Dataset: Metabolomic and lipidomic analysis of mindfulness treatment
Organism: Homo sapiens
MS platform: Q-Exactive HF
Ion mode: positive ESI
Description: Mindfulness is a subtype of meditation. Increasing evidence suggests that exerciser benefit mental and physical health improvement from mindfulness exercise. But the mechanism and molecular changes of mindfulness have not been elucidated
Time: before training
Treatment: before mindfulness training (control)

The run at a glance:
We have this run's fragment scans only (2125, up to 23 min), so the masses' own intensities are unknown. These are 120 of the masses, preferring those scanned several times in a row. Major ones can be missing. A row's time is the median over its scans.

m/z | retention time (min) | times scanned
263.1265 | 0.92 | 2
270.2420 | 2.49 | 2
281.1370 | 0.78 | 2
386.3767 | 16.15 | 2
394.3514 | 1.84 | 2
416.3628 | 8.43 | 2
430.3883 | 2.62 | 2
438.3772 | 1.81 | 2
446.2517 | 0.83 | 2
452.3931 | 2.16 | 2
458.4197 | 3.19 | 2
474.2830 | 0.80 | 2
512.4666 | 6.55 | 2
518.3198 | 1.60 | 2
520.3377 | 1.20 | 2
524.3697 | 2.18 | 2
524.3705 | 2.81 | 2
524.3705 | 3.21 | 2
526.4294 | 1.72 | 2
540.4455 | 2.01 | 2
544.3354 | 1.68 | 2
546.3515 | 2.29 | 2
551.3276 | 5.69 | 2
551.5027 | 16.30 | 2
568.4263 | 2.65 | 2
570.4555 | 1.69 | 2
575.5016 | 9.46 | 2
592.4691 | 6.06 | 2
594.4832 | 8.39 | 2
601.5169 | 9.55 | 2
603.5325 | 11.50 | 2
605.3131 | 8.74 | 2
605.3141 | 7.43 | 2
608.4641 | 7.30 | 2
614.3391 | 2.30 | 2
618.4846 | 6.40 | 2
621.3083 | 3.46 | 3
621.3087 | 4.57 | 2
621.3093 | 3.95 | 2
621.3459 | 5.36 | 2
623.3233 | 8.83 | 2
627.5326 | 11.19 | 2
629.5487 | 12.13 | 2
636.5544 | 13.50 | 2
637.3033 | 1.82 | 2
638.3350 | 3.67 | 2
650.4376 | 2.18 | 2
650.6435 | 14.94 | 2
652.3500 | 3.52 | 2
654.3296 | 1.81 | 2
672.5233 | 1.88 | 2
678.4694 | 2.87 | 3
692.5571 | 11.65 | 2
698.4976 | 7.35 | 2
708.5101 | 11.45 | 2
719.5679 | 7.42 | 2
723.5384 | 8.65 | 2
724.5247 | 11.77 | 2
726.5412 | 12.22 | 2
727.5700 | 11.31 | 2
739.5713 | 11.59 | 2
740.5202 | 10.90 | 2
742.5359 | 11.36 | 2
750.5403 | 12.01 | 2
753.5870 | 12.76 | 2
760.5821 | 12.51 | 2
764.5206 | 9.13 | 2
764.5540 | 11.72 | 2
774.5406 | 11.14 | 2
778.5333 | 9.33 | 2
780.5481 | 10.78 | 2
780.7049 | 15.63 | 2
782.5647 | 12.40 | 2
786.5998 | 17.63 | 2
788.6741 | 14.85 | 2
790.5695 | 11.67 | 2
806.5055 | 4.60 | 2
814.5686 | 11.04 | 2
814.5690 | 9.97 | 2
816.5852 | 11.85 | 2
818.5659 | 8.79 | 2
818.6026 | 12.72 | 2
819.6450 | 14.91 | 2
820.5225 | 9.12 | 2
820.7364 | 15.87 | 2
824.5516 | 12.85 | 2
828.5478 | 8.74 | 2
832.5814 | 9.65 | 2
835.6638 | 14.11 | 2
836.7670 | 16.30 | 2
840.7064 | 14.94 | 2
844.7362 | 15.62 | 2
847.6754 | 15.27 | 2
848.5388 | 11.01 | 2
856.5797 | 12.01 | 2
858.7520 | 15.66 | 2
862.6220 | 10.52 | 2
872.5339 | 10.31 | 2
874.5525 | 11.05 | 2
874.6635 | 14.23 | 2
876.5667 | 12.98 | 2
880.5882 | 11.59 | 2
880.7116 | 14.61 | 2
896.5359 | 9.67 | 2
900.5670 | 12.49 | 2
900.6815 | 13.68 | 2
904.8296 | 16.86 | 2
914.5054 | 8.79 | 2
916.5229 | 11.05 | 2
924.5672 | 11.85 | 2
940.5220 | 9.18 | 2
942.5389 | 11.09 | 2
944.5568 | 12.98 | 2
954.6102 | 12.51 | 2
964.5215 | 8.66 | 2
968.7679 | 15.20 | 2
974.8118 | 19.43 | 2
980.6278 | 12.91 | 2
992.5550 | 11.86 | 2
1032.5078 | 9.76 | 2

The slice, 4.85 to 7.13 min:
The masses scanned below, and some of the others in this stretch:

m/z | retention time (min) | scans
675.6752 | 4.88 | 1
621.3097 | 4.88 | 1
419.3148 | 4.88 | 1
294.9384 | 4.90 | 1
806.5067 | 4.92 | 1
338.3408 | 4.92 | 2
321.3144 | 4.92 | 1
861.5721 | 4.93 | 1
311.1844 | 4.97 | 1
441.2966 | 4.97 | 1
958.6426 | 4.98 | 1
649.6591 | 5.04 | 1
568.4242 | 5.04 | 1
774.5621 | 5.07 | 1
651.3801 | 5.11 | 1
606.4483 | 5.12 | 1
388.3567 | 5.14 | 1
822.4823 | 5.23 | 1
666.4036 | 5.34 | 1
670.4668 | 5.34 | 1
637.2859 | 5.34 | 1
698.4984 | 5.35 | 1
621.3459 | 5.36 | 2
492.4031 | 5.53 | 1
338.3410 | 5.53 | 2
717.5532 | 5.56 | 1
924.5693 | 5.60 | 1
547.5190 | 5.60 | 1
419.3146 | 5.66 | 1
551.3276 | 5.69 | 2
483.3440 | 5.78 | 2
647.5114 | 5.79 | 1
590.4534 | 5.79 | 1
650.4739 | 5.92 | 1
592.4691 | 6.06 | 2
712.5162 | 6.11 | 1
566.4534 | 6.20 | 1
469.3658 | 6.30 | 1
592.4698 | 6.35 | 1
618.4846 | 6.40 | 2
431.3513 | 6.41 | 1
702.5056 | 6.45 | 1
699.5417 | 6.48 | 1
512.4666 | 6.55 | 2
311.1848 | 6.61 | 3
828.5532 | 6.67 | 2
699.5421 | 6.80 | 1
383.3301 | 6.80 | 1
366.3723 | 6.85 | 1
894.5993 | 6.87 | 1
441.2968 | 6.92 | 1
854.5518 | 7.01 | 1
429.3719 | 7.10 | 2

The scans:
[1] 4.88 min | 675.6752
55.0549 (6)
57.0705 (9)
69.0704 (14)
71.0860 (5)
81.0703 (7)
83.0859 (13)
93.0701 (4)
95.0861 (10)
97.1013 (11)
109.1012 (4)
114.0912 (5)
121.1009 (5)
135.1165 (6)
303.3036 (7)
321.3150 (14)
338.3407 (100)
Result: The ion is C44H87N2O2+.

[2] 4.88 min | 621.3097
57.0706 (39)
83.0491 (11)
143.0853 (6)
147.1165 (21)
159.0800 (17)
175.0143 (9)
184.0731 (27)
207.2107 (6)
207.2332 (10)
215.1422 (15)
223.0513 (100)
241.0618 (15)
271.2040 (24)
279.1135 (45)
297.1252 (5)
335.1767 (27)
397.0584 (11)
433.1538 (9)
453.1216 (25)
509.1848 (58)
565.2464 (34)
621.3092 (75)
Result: Ion C33H51O7P2+, likely [M+H]+ of C33H50O7P2; structure open.
Peaks: 621.3092 precursor | 565.2464 C29H43O7P2+ | 509.1848 C25H35O7P2+ | 453.1216 C21H27O7P2+ | 433.1538 C19H31O7P2+ | 335.1767 C19H28O3P+ | 297.1252 C15H22O4P+ | 279.1135 C8H25O6P2+ | 241.0618 C11H14O4P+ | 223.0513 C11H12O3P+ | 207.2107 C15H27+ | 159.0800 C11H11O+ | 147.1165 C11H15+ | 143.0853 C11H11+ | 83.0491 C5H7O+ | 57.0706 C4H9+

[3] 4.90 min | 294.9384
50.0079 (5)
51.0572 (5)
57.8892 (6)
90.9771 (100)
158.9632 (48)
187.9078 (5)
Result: Reads as salt cluster ion.

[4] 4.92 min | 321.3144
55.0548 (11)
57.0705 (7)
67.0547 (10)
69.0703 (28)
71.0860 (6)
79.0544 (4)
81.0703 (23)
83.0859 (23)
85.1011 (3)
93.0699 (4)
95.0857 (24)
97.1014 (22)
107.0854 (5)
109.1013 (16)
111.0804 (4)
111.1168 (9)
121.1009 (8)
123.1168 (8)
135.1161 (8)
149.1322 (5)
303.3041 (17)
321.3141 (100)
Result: The ion is C22H41O+. Likely class: Fatty Acyls. May be an in-source fragment.
Peaks: 321.3141 precursor | 303.3041 C22H39+ | 149.1322 C11H17+ | 135.1161 C10H15+ | 123.1168 C9H15+ | 121.1009 C9H13+ | 111.1168 C8H15+ | 111.0804 C7H11O+ | 109.1013 C8H13+ | 107.0854 C8H11+ | 97.1014 C7H13+ | 95.0857 C7H11+ | 93.0699 C7H9+ | 85.1011 C6H13+ | 83.0859 C6H11+ | 81.0703 C6H9+ | 79.0544 C6H7+ | 71.0860 C5H11+ | 69.0703 C5H9+ | 67.0547 C5H7+ | 57.0705 C4H9+ | 55.0548 C4H7+

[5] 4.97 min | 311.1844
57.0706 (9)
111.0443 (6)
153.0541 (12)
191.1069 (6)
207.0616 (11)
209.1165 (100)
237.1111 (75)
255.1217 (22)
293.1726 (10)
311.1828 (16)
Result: The ion is C17H27O5+. This scan alone may not settle the call.

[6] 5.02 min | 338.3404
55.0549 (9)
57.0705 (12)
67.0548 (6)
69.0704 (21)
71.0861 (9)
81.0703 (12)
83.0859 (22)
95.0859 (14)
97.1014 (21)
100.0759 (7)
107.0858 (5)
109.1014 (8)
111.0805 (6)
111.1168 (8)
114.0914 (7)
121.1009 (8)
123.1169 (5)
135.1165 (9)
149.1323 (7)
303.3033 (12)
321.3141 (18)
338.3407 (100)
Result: The ion is C22H44NO+. Likely class: Fatty Acyls.
Peaks: 338.3407 precursor | 149.1323 C11H17+ | 135.1165 C10H15+ | 123.1169 C9H15+ | 121.1009 C9H13+ | 114.0914 C6H12NO+ | 111.1168 C8H15+ | 111.0805 C7H11O+ | 109.1014 C8H13+ | 107.0858 C8H11+ | 100.0759 C5H10NO+ | 97.1014 C7H13+ | 95.0859 C7H11+ | 83.0859 C6H11+ | 81.0703 C6H9+ | 71.0861 C5H11+ | 69.0704 C5H9+ | 67.0548 C5H7+ | 57.0705 C4H9+ | 55.0549 C4H7+

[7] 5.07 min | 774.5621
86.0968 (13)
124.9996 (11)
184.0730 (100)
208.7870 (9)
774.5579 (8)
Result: The ion is C42H81NO9P+. Likely class: Glycerophospholipids.
Peaks: 774.5579 precursor | 184.0730 C5H15NO4P+ | 124.9996 C2H6O4P+ | 86.0968 C5H12N+

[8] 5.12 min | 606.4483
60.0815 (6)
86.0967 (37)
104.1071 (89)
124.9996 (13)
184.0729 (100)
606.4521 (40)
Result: LPC 24:1, C32H64NO7P, [M+H]+; lysophosphatidylcholine by its class-specific fragments.
Peaks: 606.4521 precursor | 184.0729 C5H15NO4P+ | 124.9996 C2H6O4P+ | 104.1071 C5H14NO+ | 86.0967 C5H12N+ | 60.0815 C3H10N+

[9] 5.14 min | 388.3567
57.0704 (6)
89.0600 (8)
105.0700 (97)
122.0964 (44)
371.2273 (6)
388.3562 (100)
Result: Tentatively N-(2-phenylethyl)octadecanamide, CCCCCCCCCCCCCCCCCC(=O)NCCc1ccccc1 or a related isomer (C26H45NO, [M+H]+). This structure is predicted, not taken from a compound database. Likely class: Fatty Acyls.
Peaks: 388.3562 precursor | 122.0964 C8H12N+ | 105.0700 C8H9+ | 57.0704 C4H9+

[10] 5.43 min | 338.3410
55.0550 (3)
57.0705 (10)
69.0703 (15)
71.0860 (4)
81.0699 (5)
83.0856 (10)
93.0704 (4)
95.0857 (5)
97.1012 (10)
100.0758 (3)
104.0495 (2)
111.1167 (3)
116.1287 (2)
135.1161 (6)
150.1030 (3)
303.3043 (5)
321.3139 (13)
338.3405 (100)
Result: The ion is C22H44NO+.
Peaks: 338.3405 precursor | 303.3043 C22H39+ | 135.1161 C10H15+ | 111.1167 C8H15+ | 100.0758 C5H10NO+ | 97.1012 C7H13+ | 95.0857 C7H11+ | 93.0704 C7H9+ | 83.0856 C6H11+ | 81.0699 C6H9+ | 71.0860 C5H11+ | 69.0703 C5H9+ | 57.0705 C4H9+ | 55.0550 C4H7+

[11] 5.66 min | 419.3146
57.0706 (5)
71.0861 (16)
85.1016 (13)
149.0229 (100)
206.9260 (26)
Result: Tentative formulas, best first: C26H43O4+, score 0.82. The first would be C26H42O4 as [M+H]+. Assuming C26H43O4+: assigned ions: 149.0229 C8H5O3+, 85.1016 C6H13+, 71.0861 C5H11+, 57.0706 C4H9+. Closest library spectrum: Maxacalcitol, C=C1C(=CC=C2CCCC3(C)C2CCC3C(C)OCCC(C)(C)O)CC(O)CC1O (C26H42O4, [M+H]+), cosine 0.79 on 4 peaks; too weak to name it.

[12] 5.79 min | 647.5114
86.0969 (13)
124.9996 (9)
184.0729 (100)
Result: Lipid: SM 30:1;O2 (C35H71N2O6P, [M+H]+). Sum composition; the individual chains are not resolved.
Peaks: 184.0729 C5H15NO4P+ | 124.9996 C2H6O4P+ | 86.0969 C5H12N+

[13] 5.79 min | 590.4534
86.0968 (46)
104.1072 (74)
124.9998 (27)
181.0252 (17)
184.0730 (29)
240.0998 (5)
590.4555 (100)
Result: The ion is C32H65NO6P+. Likely class: Glycerophospholipids.
Peaks: 590.4555 precursor | 240.0998 C8H19NO5P+ | 184.0730 C5H15NO4P+ | 124.9998 C2H6O4P+ | 104.1072 C5H14NO+ | 86.0968 C5H12N+

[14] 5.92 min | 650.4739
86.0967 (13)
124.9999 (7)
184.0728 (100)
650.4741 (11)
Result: phosphatidylcholine; PC 26:0; C34H68NO8P; [M+H]+.
Peaks: 650.4741 precursor | 184.0728 C5H15NO4P+ | 124.9999 C2H6O4P+ | 86.0967 C5H12N+

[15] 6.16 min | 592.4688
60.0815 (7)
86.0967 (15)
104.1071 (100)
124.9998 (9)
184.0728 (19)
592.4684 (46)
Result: Lipid LPC O-24:1 (C32H66NO6P, [M+H]+); chains and positions are not fixed.
Peaks: 592.4684 precursor | 184.0728 C5H15NO4P+ | 124.9998 C2H6O4P+ | 104.1071 C5H14NO+ | 86.0967 C5H12N+ | 60.0815 C3H10N+

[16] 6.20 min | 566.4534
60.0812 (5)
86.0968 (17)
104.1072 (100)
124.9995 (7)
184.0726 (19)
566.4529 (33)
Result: The ion is C30H65NO6P+. Likely class: Glycerophospholipids.
Peaks: 566.4529 precursor | 184.0726 C5H15NO4P+ | 124.9995 C2H6O4P+ | 104.1072 C5H14NO+ | 86.0968 C5H12N+ | 60.0812 C3H10N+

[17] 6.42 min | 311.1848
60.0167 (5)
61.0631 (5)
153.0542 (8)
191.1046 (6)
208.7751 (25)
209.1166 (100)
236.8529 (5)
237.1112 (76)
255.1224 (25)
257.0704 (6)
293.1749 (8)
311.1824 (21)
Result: Best ion formula, uncertain: C17H27O5+. This spectrum alone may not be enough to confirm it.
Peaks: 311.1824 precursor | 293.1749 C17H25O4+ | 255.1224 C13H19O5+ | 209.1166 C12H17O3+ | 153.0542 C8H9O3+

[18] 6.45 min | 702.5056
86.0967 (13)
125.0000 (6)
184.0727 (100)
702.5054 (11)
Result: Lipid: PC 30:2 (C38H72NO8P, [M+H]+).
Peaks: 702.5054 precursor | 184.0727 C5H15NO4P+ | 125.0000 C2H6O4P+ | 86.0967 C5H12N+

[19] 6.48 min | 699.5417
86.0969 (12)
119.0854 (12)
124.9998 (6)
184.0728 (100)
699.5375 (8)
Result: Lipid: SM 34:3;O2 (C39H75N2O6P, [M+H]+).
Peaks: 699.5375 precursor | 184.0728 C5H15NO4P+ | 124.9998 C2H6O4P+ | 119.0854 C9H11+ | 86.0969 C5H12N+

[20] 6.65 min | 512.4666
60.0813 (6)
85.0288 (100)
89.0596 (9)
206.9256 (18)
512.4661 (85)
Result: The ion is C31H62NO4+. Likely class: Fatty Acyls.
Peaks: 512.4661 precursor | 85.0288 C4H5O2+ | 60.0813 C3H10N+

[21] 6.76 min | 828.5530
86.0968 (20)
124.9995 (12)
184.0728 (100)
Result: [M+H]+ of PC 40:9, C48H78NO8P (rule-based lipid annotation).
Peaks: 184.0728 C5H15NO4P+ | 124.9995 C2H6O4P+ | 86.0968 C5H12N+

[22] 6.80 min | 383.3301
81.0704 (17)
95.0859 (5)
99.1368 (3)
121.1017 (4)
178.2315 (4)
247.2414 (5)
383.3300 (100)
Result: The ion is C27H43O+. Likely class: Steroids and steroid derivatives.
Peaks: 383.3300 precursor | 247.2414 C18H31+ | 121.1017 C9H13+ | 95.0859 C7H11+ | 81.0704 C6H9+
Ranked candidates: 3,5-cholestadien-7-one, CC(C)CCCC(C)C1CCC2C3C(=O)C=C4C=CCCC4(C)C3CCC12C as [M+H]+: 30% | CC(C)CCCC(C)C1CCC2C3C(C=O)=C4C=CCCC4(C)C3CCC12C as [M+H]+: 17% | 7-Oxocholesterol, CC(C)CCCC(C)C1CCC2C3C(=O)C=C4CC(O)CCC4(C)C3CCC12C as [M+H-H2O]+: 4% | not listed: 49%

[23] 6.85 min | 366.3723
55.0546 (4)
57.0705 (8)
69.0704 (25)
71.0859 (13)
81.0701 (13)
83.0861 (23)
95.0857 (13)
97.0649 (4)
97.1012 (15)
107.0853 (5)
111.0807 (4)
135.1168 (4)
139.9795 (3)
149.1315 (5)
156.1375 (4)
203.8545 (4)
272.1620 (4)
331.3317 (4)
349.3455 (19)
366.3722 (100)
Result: The ion is C24H48NO+. Likely class: Fatty Acyls.
Peaks: 366.3722 precursor | 135.1168 C10H15+ | 111.0807 C7H11O+ | 107.0853 C8H11+ | 97.1012 C7H13+ | 97.0649 C6H9O+ | 95.0857 C7H11+ | 83.0861 C6H11+ | 81.0701 C6H9+ | 71.0859 C5H11+ | 69.0704 C5H9+ | 57.0705 C4H9+ | 55.0546 C4H7+

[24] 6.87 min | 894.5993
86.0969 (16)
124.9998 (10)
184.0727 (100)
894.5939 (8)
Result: The ion is best explained as C53H85NO8P+.
Peaks: 894.5939 precursor | 184.0727 C5H15NO4P+ | 124.9998 C2H6O4P+ | 86.0969 C5H12N+

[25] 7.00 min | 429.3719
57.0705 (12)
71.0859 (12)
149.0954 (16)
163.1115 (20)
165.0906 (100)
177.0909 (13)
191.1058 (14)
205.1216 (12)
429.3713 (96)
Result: The ion is C29H49O2+. Likely class: Prenol lipids.
Peaks: 429.3713 precursor | 205.1216 C13H17O2+ | 177.0909 C11H13O2+ | 165.0906 C10H13O2+ | 163.1115 C11H15O+ | 149.0954 C10H13O+ | 71.0859 C5H11+ | 57.0705 C4H9+
Ranked candidates for C29H48O2 [M+H]+: Cc1c(C)c2c(c(C)c1O)CCC(C)(C=CCC(C)CCCC(C)CCCC(C)C)O2: 26% | not listed: 74%

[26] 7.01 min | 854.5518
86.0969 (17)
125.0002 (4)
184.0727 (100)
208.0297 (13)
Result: A weak lead: PC 38:6;O3, C46H80NO11P, [M+H]+.
Peaks: 184.0727 C5H15NO4P+ | 125.0002 C2H6O4P+ | 86.0969 C5H12N+

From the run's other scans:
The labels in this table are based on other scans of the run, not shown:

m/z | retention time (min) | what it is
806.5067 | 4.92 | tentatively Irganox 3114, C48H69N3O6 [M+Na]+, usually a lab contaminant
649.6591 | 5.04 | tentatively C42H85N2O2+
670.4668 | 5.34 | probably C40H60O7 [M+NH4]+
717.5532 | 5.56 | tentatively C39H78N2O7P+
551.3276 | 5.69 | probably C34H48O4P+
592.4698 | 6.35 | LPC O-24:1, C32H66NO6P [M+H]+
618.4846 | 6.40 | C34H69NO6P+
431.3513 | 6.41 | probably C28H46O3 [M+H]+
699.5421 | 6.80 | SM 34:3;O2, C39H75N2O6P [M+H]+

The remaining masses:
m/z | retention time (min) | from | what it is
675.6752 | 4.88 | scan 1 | probably C44H87N2O2+
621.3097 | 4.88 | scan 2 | probably C33H50O7P2 [M+H]+
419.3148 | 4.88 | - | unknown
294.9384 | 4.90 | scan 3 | probably a salt cluster ion
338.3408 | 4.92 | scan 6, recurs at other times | C22H44NO+ (perhaps background, or a peak's tail)
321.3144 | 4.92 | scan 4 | C22H41O+
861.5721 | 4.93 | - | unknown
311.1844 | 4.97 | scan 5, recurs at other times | probably C17H27O5+ (perhaps background, or a peak's tail)
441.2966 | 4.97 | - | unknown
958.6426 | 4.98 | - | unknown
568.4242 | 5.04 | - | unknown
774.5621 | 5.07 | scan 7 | C42H81NO9P+
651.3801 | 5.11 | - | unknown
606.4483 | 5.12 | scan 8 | LPC 24:1, C32H64NO7P [M+H]+
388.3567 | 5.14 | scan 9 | tentatively N-(2-phenylethyl)octadecanamide or an isomer, C26H45NO [M+H]+
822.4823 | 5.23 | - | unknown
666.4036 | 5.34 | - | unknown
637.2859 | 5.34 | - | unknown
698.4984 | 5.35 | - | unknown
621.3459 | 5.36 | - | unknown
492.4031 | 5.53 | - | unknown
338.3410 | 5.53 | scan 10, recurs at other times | C22H44NO+ (perhaps background, or a peak's tail)
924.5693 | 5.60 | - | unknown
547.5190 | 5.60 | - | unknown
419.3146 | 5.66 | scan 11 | unknown
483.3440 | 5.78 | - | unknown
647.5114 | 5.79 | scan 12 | SM 30:1;O2, C35H71N2O6P [M+H]+
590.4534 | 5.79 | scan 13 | C32H65NO6P+
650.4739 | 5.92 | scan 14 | PC 26:0, C34H68NO8P [M+H]+
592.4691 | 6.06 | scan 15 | LPC O-24:1, C32H66NO6P [M+H]+
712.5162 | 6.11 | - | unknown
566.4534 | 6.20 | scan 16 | C30H65NO6P+
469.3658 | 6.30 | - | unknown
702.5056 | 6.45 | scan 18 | PC 30:2, C38H72NO8P [M+H]+
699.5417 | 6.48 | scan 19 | SM 34:3;O2, C39H75N2O6P [M+H]+
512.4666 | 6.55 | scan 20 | C31H62NO4+
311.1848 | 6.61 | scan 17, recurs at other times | tentatively C17H27O5+ (perhaps background, or a peak's tail)
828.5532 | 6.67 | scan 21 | PC 40:9, C48H78NO8P [M+H]+
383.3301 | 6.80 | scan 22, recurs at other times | C27H43O+ (perhaps background, or a peak's tail)
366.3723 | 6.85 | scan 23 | C24H48NO+
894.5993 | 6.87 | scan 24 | C53H85NO8P+
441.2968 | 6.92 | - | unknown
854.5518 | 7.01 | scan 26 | tentatively PC 38:6;O3, C46H80NO11P [M+H]+
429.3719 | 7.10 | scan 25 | C29H49O2+